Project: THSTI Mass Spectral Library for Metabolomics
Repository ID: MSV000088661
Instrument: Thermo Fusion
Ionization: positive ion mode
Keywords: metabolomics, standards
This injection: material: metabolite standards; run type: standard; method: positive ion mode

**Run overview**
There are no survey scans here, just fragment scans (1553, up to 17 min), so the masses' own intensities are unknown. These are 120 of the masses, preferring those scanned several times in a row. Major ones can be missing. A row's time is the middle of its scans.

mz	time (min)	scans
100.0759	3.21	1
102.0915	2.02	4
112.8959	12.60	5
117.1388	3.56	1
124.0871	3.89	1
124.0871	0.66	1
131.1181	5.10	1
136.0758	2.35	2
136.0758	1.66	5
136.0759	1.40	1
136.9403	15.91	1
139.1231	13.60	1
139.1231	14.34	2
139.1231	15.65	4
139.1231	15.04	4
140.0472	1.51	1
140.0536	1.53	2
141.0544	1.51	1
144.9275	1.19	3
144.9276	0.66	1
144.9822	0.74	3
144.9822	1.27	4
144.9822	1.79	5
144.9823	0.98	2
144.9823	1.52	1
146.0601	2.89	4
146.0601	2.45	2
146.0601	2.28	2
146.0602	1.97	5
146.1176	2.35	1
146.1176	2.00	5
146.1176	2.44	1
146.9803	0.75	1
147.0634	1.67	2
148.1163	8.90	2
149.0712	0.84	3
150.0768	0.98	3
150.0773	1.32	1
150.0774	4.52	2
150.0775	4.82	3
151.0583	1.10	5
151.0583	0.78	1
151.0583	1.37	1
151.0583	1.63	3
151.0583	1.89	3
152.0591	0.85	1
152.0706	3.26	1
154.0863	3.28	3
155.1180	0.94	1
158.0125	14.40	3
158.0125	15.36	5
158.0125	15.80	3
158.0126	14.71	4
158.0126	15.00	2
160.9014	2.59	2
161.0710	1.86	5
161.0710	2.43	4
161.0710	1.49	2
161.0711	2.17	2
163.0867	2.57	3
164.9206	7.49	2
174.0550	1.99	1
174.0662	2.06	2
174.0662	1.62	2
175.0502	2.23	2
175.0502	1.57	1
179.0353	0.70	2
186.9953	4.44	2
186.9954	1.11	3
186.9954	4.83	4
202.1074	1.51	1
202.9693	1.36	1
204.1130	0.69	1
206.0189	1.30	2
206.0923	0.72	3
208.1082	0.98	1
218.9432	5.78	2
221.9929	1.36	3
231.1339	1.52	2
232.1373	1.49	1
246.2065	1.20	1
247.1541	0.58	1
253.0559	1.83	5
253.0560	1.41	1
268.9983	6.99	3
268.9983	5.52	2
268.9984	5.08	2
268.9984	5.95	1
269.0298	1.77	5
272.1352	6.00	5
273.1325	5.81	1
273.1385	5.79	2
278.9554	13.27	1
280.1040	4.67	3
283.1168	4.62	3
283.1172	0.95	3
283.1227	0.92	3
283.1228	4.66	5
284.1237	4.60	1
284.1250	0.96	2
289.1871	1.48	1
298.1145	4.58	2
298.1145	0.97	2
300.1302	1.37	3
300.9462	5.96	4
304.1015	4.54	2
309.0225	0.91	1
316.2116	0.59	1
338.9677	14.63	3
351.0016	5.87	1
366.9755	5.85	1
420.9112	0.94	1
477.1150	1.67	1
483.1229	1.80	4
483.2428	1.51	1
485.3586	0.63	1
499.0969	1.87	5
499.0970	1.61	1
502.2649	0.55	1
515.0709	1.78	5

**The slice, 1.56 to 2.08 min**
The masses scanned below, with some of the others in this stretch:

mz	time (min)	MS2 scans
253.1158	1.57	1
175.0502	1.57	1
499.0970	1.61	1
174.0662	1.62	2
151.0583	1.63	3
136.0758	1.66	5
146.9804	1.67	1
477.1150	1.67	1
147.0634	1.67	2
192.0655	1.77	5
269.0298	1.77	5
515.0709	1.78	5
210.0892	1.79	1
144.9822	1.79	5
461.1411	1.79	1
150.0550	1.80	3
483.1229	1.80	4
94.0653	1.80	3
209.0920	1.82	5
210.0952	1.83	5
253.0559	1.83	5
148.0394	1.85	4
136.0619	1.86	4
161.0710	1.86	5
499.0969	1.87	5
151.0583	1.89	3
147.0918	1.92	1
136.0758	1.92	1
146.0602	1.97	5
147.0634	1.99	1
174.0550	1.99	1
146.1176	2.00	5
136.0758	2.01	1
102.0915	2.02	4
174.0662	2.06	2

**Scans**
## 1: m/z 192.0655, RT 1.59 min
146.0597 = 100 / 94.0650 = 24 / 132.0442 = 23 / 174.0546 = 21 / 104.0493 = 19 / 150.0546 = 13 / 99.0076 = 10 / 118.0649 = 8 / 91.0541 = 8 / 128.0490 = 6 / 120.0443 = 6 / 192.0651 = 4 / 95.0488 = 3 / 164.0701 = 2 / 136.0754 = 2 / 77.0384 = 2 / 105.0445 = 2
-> Composition C10H10NO3+; not identified further.
Peak formulas, by exact mass: 91.0541: C7H7+; 94.0650: C6H8N+ (loss of C4H2O3); 99.0076: C4H3O3+ (loss of C6H7N); 104.0493: C7H6N+ (loss of C3H4O3); 118.0649: C8H8N+ (loss of C2H2O3); 120.0443: C7H6NO+ (loss of C3H4O2); 128.0490: C9H6N+ (loss of CH2O2 + H2O); 132.0442: C8H6NO+ (loss of C2H4O2); 146.0597: C9H8NO+ (loss of CH2O2); 150.0546: C8H8NO2+ (loss of C2H2O); 174.0546: C10H8NO2+ (loss of H2O); 192.0651: C10H10NO3+ (precursor)

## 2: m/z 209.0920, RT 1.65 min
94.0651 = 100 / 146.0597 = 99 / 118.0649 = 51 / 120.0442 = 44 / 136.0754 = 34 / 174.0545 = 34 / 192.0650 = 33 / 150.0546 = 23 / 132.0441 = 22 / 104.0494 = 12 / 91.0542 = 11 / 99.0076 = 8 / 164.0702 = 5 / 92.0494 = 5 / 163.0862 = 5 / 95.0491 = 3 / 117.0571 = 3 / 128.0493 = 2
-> C10H12N2O3, seen as [M+H]+. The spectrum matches Kynurenine, Nc1ccccc1C(=O)CC(N)C(=O)O (MSI level 2).
Peak formulas, by exact mass: 91.0542: C7H7+; 92.0494: C6H6N+ (*c1ccccc1N); 94.0651: C6H8N+ (*c1ccccc1N); 99.0076: C4H3O3+; 104.0494: C7H6N+; 118.0649: C8H8N+ (loss of C2H5NO3); 120.0442: C7H6NO+ (*C(=O)c1ccccc1N); 128.0493: C9H6N+; 132.0441: C8H6NO+ (loss of C2H7NO2); 136.0754: C8H10NO+ (*CC(=O)c1ccccc1N); 146.0597: C9H8NO+ (loss of CH5NO2); 150.0546: C8H8NO2+ (loss of C2H5NO); 164.0702: C9H10NO2+ (loss of CH3NO); 174.0545: C10H8NO2+ (loss of H2O + NH3); 192.0650: C10H10NO3+ (loss of NH3)

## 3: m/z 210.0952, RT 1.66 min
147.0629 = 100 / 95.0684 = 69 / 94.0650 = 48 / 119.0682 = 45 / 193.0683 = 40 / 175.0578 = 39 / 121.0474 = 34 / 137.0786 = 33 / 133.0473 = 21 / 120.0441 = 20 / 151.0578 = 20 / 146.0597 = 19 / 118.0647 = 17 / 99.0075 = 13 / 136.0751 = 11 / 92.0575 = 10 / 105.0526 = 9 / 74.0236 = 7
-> Composition C10H13N2O3+; not identified further. The selected precursor is its M+1 isotope peak.

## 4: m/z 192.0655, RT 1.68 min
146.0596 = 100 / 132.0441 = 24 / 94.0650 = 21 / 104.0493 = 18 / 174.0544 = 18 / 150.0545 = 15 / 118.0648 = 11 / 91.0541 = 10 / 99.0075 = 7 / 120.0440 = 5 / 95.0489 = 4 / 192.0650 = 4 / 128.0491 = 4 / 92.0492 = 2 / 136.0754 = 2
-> Composition C10H10NO3+; not identified further.
Peak formulas, by exact mass: 91.0541: C7H7+; 94.0650: C6H8N+ (loss of C4H2O3); 95.0489: C6H7O+ (loss of C4H3NO2); 99.0075: C4H3O3+ (loss of C6H7N); 104.0493: C7H6N+ (loss of C3H4O3); 118.0648: C8H8N+ (loss of C2H2O3); 120.0440: C7H6NO+ (loss of C3H4O2); 132.0441: C8H6NO+ (loss of C2H4O2); 146.0596: C9H8NO+ (loss of CH2O2); 150.0545: C8H8NO2+ (loss of C2H2O); 174.0544: C10H8NO2+ (loss of H2O); 192.0650: C10H10NO3+ (precursor)

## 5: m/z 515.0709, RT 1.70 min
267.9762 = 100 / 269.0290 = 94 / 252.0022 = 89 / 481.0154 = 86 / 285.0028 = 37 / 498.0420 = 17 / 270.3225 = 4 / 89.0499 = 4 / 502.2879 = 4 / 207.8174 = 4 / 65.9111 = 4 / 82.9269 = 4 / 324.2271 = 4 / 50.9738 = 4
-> Formula candidates: C26H20BrN4O3+ 0.20. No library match.

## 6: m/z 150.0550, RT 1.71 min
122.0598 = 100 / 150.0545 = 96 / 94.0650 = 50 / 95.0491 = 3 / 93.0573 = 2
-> Composition C8H8NO2+; not identified further. Likely class: Pyridines and derivatives. Possibly formed in the source.
Peak formulas, by exact mass: 94.0650: C6H8N+ (loss of C2O2); 122.0598: C7H8NO+ (loss of CO); 150.0545: C8H8NO2+ (precursor)

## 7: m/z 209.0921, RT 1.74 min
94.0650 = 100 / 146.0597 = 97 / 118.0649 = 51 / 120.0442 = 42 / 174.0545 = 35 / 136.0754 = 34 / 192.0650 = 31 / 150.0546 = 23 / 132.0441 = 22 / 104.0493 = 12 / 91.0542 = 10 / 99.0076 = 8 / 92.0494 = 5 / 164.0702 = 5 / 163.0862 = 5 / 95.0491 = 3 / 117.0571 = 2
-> Level 2: Kynurenine | C10H12N2O3 | [M+H]+ | Nc1ccccc1C(=O)CC(N)C(=O)O.
Peak formulas, by exact mass: 91.0542: C7H7+; 92.0494: C6H6N+ (*c1ccccc1N); 94.0650: C6H8N+ (*c1ccccc1N); 99.0076: C4H3O3+; 104.0493: C7H6N+; 118.0649: C8H8N+ (loss of C2H5NO3); 120.0442: C7H6NO+ (*C(=O)c1ccccc1N); 132.0441: C8H6NO+ (loss of C2H7NO2); 136.0754: C8H10NO+ (*CC(=O)c1ccccc1N); 146.0597: C9H8NO+ (loss of CH5NO2); 150.0546: C8H8NO2+ (loss of C2H5NO); 164.0702: C9H10NO2+ (loss of CH3NO); 174.0545: C10H8NO2+ (loss of H2O + NH3); 192.0650: C10H10NO3+ (loss of NH3)

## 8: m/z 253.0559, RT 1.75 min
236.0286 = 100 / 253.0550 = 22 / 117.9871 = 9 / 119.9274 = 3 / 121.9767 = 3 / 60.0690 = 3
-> Mass differences fit NH3 to 236.0286. Formula candidates: C9H12ClF2N2O2+ 0.88. If right, neutral C9H11ClF2N2O2, [M+H]+. If C9H12ClF2N2O2+: fragment formulas: 236.0286 C9H9ClF2NO2+, 117.9871 CH3ClF2NO+. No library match.

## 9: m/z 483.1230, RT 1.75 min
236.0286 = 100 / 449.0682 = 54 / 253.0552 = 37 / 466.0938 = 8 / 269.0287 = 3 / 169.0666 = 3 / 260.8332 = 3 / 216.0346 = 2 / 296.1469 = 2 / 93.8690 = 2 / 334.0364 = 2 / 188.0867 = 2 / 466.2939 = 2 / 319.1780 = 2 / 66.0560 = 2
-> Formula candidates: C16H27N4O9S2+ 0.08. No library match.

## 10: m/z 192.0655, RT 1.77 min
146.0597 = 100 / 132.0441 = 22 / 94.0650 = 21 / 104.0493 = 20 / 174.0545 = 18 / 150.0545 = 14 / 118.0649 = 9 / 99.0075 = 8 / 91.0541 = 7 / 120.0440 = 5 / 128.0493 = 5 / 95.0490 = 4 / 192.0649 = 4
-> Composition C10H10NO3+; not identified further.
Peak formulas, by exact mass: 91.0541: C7H7+; 94.0650: C6H8N+ (loss of C4H2O3); 95.0490: C6H7O+ (loss of C4H3NO2); 99.0075: C4H3O3+ (loss of C6H7N); 104.0493: C7H6N+ (loss of C3H4O3); 118.0649: C8H8N+ (loss of C2H2O3); 120.0440: C7H6NO+ (loss of C3H4O2); 128.0493: C9H6N+ (loss of CH2O2 + H2O); 132.0441: C8H6NO+ (loss of C2H4O2); 146.0597: C9H8NO+ (loss of CH2O2); 150.0545: C8H8NO2+ (loss of C2H2O); 174.0545: C10H8NO2+ (loss of H2O); 192.0649: C10H10NO3+ (precursor)

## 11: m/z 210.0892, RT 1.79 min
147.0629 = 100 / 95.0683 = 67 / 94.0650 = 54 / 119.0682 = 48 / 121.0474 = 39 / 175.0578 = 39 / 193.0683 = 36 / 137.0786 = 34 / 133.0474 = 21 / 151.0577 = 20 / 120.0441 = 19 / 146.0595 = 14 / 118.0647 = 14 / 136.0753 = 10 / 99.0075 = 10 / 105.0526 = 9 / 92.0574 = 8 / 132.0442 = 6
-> Fragments with one fitting formula: 136.0753 C8H10NO+, 120.0441 C7H6NO+, 118.0647 C8H8N+, 94.0650 C6H8N+. No formula scored well. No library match.

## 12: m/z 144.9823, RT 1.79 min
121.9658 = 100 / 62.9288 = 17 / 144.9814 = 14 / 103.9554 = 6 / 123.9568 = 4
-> Reads as inorganic or metal-containing ion.

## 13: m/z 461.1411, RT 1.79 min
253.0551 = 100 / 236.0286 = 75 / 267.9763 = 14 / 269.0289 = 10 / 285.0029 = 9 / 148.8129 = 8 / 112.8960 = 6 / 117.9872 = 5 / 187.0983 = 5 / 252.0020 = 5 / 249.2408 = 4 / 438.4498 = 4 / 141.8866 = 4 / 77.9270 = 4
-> Best ion formula, uncertain: C22H26ClN4O3S+.
Peak formulas, by exact mass: 187.0983: C10H11N4+; 253.0551: C13H9N4S+

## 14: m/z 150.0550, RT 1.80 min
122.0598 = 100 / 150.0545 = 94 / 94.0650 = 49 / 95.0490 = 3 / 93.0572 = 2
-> Composition C8H8NO2+; not identified further.
Peak formulas, by exact mass: 94.0650: C6H8N+ (loss of C2O2); 122.0598: C7H8NO+ (loss of CO); 150.0545: C8H8NO2+ (precursor)

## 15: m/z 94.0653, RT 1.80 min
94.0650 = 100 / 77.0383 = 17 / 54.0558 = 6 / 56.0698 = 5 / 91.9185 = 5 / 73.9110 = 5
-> Composition C6H8N+; not identified further. Possibly formed in the source.

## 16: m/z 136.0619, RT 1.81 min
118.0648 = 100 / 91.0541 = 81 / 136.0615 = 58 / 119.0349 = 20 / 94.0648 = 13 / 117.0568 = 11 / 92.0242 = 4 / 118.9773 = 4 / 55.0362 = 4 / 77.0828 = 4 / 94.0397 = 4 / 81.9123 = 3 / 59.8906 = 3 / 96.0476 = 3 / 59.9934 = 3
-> Composition C5H6N5+; not identified further. Some main peaks are unassigned, so the spectrum may be mixed.

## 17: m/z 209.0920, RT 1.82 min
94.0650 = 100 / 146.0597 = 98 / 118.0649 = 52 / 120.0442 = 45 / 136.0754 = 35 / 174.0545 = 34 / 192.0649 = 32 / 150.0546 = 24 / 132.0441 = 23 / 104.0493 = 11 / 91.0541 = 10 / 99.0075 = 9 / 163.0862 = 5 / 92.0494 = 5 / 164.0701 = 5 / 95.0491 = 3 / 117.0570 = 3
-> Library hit: Kynurenine; C10H12N2O3; [M+H]+; c1cccc(N)c1C(=O)CC(N)C(=O)O.
Peak formulas, by exact mass: 91.0541: C7H7+; 92.0494: C6H6N+ (*c1ccccc1N); 94.0650: C6H8N+ (*c1ccccc1N); 99.0075: C4H3O3+; 104.0493: C7H6N+; 118.0649: C8H8N+ (loss of C2H5NO3); 120.0442: C7H6NO+ (*C(=O)c1ccccc1N); 132.0441: C8H6NO+ (loss of C2H7NO2); 136.0754: C8H10NO+ (*CC(=O)c1ccccc1N); 146.0597: C9H8NO+ (loss of CH5NO2); 150.0546: C8H8NO2+ (loss of C2H5NO); 164.0701: C9H10NO2+ (loss of CH3NO); 174.0545: C10H8NO2+ (loss of H2O + NH3); 192.0649: C10H10NO3+ (loss of NH3)

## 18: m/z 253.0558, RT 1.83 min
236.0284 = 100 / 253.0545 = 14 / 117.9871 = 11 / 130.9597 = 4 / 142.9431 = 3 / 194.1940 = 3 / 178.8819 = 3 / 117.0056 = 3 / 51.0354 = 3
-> Formula only (level 4): ion C9H12ClF2N2O2+; adduct uncertain.
Peak formulas, by exact mass: 117.9871: CH3ClF2NO+; 236.0284: C9H9ClF2NO2+ (loss of NH3); 253.0545: C9H12ClF2N2O2+ (precursor)

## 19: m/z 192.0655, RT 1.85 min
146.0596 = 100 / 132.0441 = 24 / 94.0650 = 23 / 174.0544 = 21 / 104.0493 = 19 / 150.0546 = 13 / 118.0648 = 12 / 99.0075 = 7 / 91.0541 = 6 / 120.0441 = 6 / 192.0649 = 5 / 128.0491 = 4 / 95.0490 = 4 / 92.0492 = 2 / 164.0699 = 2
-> Composition C10H10NO3+; not identified further.
Peak formulas, by exact mass: 91.0541: C7H7+; 94.0650: C6H8N+ (loss of C4H2O3); 95.0490: C6H7O+ (loss of C4H3NO2); 99.0075: C4H3O3+ (loss of C6H7N); 104.0493: C7H6N+ (loss of C3H4O3); 118.0648: C8H8N+ (loss of C2H2O3); 120.0441: C7H6NO+ (loss of C3H4O2); 128.0491: C9H6N+ (loss of CH2O2 + H2O); 132.0441: C8H6NO+ (loss of C2H4O2); 146.0596: C9H8NO+ (loss of CH2O2); 150.0546: C8H8NO2+ (loss of C2H2O); 174.0544: C10H8NO2+ (loss of H2O); 192.0649: C10H10NO3+ (precursor)

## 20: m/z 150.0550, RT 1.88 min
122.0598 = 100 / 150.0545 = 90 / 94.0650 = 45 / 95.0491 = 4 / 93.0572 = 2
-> Composition C8H8NO2+; not identified further.
Peak formulas, by exact mass: 94.0650: C6H8N+ (loss of C2O2); 95.0491: C6H7O+ (loss of C2HNO); 122.0598: C7H8NO+ (loss of CO); 150.0545: C8H8NO2+ (precursor)

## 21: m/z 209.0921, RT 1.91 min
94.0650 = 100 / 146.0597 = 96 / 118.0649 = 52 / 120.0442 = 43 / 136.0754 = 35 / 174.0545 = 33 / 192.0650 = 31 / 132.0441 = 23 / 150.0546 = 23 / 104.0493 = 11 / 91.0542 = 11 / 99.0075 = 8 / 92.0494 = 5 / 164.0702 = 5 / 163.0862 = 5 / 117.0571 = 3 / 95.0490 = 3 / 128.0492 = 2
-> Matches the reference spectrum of Kynurenine. Formula C10H12N2O3, ion [M+H]+, structure Nc1ccccc1C(=O)CC(N)C(=O)O.
Peak formulas, by exact mass: 91.0542: C7H7+; 92.0494: C6H6N+ (*c1ccccc1N); 94.0650: C6H8N+ (*c1ccccc1N); 99.0075: C4H3O3+; 104.0493: C7H6N+; 118.0649: C8H8N+ (loss of C2H5NO3); 120.0442: C7H6NO+ (*C(=O)c1ccccc1N); 128.0492: C9H6N+; 132.0441: C8H6NO+ (loss of C2H7NO2); 136.0754: C8H10NO+ (*CC(=O)c1ccccc1N); 146.0597: C9H8NO+ (loss of CH5NO2); 150.0546: C8H8NO2+ (loss of C2H5NO); 164.0702: C9H10NO2+ (loss of CH3NO); 174.0545: C10H8NO2+ (loss of H2O + NH3); 192.0650: C10H10NO3+ (loss of NH3)

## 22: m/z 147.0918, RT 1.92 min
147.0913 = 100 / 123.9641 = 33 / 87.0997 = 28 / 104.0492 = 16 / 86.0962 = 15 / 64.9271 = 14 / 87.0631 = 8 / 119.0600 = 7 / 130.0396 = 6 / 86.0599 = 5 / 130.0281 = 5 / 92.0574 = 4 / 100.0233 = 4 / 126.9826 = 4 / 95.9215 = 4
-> Best ion formula, uncertain: C9H11N2+. This ion alone may not settle the call.

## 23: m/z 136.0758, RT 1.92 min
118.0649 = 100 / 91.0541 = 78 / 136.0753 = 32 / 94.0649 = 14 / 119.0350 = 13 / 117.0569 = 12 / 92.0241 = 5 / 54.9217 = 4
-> Composition C8H10NO+; not identified further. Likely class: Organooxygen compounds. Possibly formed in the source.
Peak formulas, by exact mass: 91.0541: C7H7+ (loss of CH3NO); 94.0649: C6H8N+ (loss of C2H2O); 117.0569: C8H7N+•; 118.0649: C8H8N+ (loss of H2O); 136.0753: C8H10NO+ (precursor)

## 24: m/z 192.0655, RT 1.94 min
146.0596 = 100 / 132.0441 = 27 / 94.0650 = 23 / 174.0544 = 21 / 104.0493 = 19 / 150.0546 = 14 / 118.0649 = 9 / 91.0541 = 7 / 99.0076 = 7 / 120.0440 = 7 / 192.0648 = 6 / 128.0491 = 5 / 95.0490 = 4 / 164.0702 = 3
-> Composition C10H10NO3+; not identified further.
Peak formulas, by exact mass: 91.0541: C7H7+; 94.0650: C6H8N+ (loss of C4H2O3); 95.0490: C6H7O+ (loss of C4H3NO2); 99.0076: C4H3O3+ (loss of C6H7N); 104.0493: C7H6N+ (loss of C3H4O3); 118.0649: C8H8N+ (loss of C2H2O3); 120.0440: C7H6NO+ (loss of C3H4O2); 128.0491: C9H6N+ (loss of CH2O2 + H2O); 132.0441: C8H6NO+ (loss of C2H4O2); 146.0596: C9H8NO+ (loss of CH2O2); 150.0546: C8H8NO2+ (loss of C2H2O); 174.0544: C10H8NO2+ (loss of H2O); 192.0648: C10H10NO3+ (precursor)

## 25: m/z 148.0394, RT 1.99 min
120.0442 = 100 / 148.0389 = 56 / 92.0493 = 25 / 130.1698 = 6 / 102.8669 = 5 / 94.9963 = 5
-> C8H6NO2+; most likely C8H5NO2 as [M+H]+. No structure assigned.
Chance of each structure for C8H5NO2 [M+H]+: Isatin, O=C1C(O)=Nc2ccccc21: 0.43; not listed: 0.57
Peak formulas, by exact mass: 92.0493: C6H6N+ (loss of C2O2); 120.0442: C7H6NO+ (loss of CO); 148.0389: C8H6NO2+ (precursor)

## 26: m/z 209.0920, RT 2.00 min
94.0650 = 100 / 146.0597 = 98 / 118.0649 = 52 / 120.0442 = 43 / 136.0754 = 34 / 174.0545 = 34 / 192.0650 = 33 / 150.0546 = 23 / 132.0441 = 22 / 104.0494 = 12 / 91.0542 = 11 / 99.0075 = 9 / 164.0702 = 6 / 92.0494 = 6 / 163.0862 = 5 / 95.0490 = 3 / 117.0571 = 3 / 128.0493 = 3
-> Kynurenine, C10H12N2O3, [M+H]+, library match (level 2). SMILES Nc1ccccc1C(=O)CC(N)C(=O)O.
Peak formulas, by exact mass: 91.0542: C7H7+; 92.0494: C6H6N+ (*c1ccccc1N); 94.0650: C6H8N+ (*c1ccccc1N); 99.0075: C4H3O3+; 104.0494: C7H6N+; 118.0649: C8H8N+ (loss of C2H5NO3); 120.0442: C7H6NO+ (*C(=O)c1ccccc1N); 128.0493: C9H6N+; 132.0441: C8H6NO+ (loss of C2H7NO2); 136.0754: C8H10NO+ (*CC(=O)c1ccccc1N); 146.0597: C9H8NO+ (loss of CH5NO2); 150.0546: C8H8NO2+ (loss of C2H5NO); 164.0702: C9H10NO2+ (loss of CH3NO); 174.0545: C10H8NO2+ (loss of H2O + NH3); 192.0650: C10H10NO3+ (loss of NH3)

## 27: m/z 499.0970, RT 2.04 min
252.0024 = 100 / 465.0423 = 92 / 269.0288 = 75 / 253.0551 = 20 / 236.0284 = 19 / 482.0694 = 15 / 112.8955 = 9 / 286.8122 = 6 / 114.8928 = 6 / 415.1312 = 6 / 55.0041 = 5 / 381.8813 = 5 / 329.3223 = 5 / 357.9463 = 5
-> Mass differences fit NH3 to 482.0694. Formula candidates: C25H21ClN4NaO2S+ 0.13. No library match.

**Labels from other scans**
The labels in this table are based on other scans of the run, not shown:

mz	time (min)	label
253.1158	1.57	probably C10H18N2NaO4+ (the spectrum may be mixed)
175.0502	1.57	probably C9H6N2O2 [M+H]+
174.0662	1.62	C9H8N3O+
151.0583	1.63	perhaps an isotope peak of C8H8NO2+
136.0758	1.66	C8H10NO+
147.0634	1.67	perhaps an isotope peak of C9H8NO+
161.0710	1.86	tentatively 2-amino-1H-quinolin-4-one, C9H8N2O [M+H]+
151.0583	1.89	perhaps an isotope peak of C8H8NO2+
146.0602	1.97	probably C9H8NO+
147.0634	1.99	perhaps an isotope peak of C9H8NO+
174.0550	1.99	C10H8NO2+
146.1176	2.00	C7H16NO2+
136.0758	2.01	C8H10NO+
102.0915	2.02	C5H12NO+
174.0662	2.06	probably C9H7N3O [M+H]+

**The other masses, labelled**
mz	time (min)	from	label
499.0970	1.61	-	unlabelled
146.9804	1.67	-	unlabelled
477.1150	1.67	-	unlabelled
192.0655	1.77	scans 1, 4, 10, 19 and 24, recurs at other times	C10H10NO3+ (perhaps background, or a peak's tail)
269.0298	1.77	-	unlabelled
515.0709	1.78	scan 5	unlabelled
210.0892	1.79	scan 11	unlabelled
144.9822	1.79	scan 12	probably an inorganic or metal-containing ion
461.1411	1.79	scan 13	tentatively C22H26ClN4O3S+
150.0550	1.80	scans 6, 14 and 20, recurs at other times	C8H8NO2+ (perhaps background, or a peak's tail)
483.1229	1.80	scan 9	unlabelled
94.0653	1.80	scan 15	probably C6H8N+
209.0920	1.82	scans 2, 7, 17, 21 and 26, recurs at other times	putatively Kynurenine, C10H12N2O3 [M+H]+ (perhaps background, or a peak's tail)
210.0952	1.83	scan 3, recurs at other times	perhaps an isotope peak of C10H13N2O3+ (perhaps background, or a peak's tail)
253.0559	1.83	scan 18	C9H12ClF2N2O2+
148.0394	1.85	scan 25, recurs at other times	probably C8H5NO2 [M+H]+ (perhaps background, or a peak's tail)
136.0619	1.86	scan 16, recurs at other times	probably C5H6N5+ (the spectrum may be mixed) (perhaps background, or a peak's tail)
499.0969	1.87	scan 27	unlabelled
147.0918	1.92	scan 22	tentatively C9H11N2+
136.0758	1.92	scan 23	C8H10NO+